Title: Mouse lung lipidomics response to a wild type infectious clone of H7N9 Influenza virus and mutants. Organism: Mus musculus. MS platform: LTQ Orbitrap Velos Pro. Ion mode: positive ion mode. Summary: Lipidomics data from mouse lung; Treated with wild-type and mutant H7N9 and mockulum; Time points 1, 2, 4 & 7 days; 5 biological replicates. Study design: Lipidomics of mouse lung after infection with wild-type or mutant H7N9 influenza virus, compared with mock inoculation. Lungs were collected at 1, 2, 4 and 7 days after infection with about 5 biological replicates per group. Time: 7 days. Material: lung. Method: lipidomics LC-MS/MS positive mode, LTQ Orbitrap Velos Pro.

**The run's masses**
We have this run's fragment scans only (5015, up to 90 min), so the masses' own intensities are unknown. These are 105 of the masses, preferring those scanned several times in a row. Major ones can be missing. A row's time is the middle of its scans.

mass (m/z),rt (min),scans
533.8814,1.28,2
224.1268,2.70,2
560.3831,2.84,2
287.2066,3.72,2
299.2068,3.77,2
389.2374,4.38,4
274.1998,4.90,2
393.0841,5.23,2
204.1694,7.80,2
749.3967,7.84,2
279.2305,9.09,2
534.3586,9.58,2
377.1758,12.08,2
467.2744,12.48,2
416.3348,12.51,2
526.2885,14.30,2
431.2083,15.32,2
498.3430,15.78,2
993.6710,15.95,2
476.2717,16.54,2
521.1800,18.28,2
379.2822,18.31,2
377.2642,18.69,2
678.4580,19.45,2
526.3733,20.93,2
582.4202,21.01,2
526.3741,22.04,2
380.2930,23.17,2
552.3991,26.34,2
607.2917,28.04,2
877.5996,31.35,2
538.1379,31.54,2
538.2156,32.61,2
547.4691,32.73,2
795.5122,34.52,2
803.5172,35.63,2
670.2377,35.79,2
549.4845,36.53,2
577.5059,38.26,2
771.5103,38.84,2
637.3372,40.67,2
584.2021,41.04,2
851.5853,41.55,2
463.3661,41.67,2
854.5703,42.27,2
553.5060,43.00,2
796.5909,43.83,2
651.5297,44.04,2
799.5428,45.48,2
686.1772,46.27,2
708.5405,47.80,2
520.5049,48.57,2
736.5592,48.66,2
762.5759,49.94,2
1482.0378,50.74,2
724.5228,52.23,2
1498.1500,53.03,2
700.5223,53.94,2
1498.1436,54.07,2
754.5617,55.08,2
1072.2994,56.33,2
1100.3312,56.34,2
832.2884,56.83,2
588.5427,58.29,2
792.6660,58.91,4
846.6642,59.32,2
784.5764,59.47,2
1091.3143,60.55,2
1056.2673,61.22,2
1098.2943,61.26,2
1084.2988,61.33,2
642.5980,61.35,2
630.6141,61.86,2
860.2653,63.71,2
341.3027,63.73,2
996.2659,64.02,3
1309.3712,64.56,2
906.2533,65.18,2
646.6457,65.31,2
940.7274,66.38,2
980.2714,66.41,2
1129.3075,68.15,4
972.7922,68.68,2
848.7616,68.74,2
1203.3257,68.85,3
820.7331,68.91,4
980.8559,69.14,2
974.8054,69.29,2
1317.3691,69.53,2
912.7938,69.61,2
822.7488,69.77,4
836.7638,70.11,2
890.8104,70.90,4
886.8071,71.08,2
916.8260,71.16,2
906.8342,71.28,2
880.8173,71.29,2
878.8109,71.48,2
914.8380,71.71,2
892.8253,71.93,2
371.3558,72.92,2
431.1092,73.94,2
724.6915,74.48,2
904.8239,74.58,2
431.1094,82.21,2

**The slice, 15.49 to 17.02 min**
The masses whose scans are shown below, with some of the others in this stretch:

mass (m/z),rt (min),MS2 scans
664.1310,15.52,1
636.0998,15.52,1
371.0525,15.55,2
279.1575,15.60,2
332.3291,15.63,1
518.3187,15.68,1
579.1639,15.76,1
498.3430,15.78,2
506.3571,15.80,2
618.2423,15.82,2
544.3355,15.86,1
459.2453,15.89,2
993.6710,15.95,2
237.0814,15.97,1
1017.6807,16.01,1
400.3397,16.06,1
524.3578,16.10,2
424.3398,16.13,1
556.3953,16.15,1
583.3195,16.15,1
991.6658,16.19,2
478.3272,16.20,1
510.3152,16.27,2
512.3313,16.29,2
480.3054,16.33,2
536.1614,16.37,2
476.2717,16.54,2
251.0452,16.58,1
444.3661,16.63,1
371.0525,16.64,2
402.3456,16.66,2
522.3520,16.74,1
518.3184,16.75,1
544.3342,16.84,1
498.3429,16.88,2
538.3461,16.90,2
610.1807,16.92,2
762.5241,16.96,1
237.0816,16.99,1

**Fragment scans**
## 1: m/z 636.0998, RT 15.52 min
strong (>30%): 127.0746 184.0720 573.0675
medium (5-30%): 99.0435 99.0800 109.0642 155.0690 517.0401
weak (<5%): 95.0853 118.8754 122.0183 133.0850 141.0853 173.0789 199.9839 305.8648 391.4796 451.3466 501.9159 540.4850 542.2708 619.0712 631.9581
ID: Fragments with one fitting formula: 127.0746 C7H11O2+, 109.0642 C7H9O+, 99.0800 C6H11O+, 99.0435 C5H7O2+. No formula scored well. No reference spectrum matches.

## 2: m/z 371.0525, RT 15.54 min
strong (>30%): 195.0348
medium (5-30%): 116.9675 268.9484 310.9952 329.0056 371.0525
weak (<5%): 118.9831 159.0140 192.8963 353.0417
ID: Likely metal adduct ion. Estimated probability 0.78.

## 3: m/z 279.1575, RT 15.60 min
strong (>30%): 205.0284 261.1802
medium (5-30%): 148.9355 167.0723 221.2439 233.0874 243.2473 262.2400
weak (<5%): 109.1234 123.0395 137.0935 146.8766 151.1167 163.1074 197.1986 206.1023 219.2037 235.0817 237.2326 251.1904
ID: The ion is C16H23O4+. This scan alone may not settle the call. Some main peaks are unassigned, so the spectrum may be mixed.

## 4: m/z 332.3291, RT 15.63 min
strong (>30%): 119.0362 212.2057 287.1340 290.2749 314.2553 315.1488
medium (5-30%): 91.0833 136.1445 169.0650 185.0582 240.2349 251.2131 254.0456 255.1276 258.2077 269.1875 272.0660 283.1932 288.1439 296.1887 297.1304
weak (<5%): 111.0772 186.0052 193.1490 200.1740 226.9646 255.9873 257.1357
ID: The ion is C23H42N+. This scan alone may not settle the call. Some main peaks are unassigned, so the spectrum may be mixed.

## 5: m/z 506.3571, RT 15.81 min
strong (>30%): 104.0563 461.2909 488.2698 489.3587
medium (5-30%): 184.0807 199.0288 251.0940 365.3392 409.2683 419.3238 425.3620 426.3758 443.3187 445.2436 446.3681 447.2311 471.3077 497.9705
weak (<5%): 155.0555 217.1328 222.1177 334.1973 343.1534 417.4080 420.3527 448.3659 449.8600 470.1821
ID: Precursor loses C2H8NO4P to 365.3392. The ion is C26H53NO6P+. This scan alone may not settle the call.

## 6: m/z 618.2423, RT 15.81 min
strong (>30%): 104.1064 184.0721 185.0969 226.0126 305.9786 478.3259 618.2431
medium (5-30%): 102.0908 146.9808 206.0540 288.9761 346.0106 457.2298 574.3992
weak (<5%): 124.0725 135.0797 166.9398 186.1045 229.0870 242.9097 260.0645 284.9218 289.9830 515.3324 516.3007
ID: Fragments with one fitting formula: 104.1064 C5H14NO+, 102.0908 C5H12NO+. No formula scored well. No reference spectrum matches.

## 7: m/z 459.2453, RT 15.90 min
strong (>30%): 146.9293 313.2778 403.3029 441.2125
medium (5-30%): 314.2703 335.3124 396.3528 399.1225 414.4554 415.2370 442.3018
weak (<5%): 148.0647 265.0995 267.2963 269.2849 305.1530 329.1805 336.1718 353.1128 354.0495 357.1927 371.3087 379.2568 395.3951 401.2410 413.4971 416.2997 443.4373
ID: Best ion formula, uncertain: C21H41NaO7P+. This scan alone may not settle the call. Some main peaks are unassigned, so the spectrum may be mixed.

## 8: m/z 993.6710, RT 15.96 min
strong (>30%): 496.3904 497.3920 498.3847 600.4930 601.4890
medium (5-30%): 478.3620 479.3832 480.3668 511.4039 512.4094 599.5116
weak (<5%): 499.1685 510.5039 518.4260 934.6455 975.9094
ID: Best ion formula, uncertain: C48H101N2O14P2+. What was isolated is the M+2 isotope of that ion. Estimated probability 0.67.

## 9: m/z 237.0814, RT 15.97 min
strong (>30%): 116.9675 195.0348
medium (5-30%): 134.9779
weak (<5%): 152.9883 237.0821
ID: Likely inorganic or metal-containing ion. Estimated probability 0.93.

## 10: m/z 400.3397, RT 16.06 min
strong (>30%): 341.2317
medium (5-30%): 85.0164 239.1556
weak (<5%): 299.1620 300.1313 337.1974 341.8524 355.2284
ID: Best ion formula, uncertain: C23H46NO4+. This scan alone may not settle the call. Some main peaks are unassigned, so the spectrum may be mixed.

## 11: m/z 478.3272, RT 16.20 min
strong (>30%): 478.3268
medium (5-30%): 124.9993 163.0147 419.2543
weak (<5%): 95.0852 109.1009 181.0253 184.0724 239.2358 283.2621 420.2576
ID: Precursor loses C3H9N to 419.2543. Likely the lipid LPC O-16:2 (C24H48NO6P, [M+H]+). Estimated probability 0.74.

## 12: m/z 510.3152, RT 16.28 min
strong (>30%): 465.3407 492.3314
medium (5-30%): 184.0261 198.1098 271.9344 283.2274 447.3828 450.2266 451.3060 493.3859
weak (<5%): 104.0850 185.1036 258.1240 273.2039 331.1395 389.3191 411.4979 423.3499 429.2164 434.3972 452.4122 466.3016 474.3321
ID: The ion is C24H49NO8P+. This scan alone may not settle the call. Some main peaks are unassigned, so the spectrum may be mixed.

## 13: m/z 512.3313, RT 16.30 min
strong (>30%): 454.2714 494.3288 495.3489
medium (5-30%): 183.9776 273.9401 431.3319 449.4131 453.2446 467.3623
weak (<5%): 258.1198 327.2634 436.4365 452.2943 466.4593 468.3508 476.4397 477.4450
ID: Best ion formula, uncertain: C24H51NO8P+.

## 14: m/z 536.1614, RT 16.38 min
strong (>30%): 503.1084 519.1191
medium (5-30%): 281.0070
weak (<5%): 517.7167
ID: Likely siloxane background ion. This scan alone may not settle the call. Estimated probability 0.93.

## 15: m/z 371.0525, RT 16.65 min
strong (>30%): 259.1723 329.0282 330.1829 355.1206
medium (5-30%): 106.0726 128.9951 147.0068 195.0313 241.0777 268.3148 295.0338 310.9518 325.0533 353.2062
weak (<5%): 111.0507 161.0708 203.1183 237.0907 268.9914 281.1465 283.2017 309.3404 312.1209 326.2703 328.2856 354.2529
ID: Likely metal adduct ion. This scan alone may not settle the call. Estimated probability 0.76.

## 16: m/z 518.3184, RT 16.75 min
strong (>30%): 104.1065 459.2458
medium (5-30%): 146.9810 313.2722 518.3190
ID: Lipid LPC 16:0 (C24H50NO7P, [M+Na]+); chains and positions are not fixed. Estimated probability 0.97.

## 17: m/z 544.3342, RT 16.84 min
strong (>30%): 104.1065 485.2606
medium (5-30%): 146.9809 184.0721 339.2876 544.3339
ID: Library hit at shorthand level: LPC 18:1 | C26H52NO7P | [M+Na]+. The chain is known only by its carbons and double bonds.

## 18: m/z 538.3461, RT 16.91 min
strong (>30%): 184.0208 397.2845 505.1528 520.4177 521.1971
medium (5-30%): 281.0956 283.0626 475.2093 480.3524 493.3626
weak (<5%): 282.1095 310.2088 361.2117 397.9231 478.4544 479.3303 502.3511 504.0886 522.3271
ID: Best ion formula, uncertain: C26H53NO8P+. Some main peaks are unassigned, so the spectrum may be mixed.

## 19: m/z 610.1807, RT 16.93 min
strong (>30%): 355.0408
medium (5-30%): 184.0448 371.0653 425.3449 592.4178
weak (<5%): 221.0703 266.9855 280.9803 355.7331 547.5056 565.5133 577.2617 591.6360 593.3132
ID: Likely siloxane background ion. This scan alone may not settle the call. Estimated probability 0.93.

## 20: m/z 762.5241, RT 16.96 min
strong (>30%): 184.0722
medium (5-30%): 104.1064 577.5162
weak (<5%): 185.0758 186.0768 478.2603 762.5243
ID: Ion C40H77NO10P+, likely [M+H]+ of C40H76NO10P; structure open. Estimated probability 0.88.

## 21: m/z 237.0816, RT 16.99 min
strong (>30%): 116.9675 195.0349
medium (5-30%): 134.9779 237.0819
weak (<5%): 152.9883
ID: Likely inorganic or metal-containing ion. Estimated probability 0.93.

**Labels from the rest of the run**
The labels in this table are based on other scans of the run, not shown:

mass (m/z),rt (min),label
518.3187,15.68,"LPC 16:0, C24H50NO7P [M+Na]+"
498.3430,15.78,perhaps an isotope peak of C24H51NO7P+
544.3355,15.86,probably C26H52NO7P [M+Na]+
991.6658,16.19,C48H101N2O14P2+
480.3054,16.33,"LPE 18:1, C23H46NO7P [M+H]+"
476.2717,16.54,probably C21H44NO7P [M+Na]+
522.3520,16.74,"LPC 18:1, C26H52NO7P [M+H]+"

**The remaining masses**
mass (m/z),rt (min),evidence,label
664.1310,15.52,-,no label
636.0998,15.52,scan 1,no label
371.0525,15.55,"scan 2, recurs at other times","probably a metal adduct ion (perhaps background, or a peak's tail)"
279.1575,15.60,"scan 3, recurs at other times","probably C16H23O4+ (the spectrum may be mixed) (perhaps background, or a peak's tail)"
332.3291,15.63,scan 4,probably C23H42N+ (the spectrum may be mixed)
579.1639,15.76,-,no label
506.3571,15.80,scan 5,probably C26H53NO6P+
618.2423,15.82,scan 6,no label
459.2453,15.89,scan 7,tentatively C21H41NaO7P+ (the spectrum may be mixed)
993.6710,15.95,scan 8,perhaps an isotope peak of C48H101N2O14P2+
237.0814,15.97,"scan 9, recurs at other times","probably an inorganic or metal-containing ion (perhaps background, or a peak's tail)"
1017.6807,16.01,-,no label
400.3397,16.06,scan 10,tentatively C23H46NO4+ (the spectrum may be mixed)
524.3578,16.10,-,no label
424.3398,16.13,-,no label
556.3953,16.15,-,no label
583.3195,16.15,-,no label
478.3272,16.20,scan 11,"likely LPC O-16:2, C24H48NO6P [M+H]+"
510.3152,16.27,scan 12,probably C24H49NO8P+ (the spectrum may be mixed)
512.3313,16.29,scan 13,tentatively C24H51NO8P+
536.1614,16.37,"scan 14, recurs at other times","probably a siloxane background ion (perhaps background, or a peak's tail)"
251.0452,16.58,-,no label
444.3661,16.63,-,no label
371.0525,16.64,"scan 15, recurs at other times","probably a metal adduct ion (perhaps background, or a peak's tail)"
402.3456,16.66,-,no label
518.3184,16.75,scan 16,"LPC 16:0, C24H50NO7P [M+Na]+"
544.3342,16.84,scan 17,"putatively LPC 18:1, C26H52NO7P [M+Na]+"
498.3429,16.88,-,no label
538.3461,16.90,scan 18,tentatively C26H53NO8P+ (the spectrum may be mixed)
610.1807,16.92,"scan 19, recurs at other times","probably a siloxane background ion (perhaps background, or a peak's tail)"
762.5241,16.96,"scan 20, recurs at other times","probably C40H76NO10P [M+H]+ (perhaps background, or a peak's tail)"
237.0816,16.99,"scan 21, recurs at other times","probably an inorganic or metal-containing ion (perhaps background, or a peak's tail)"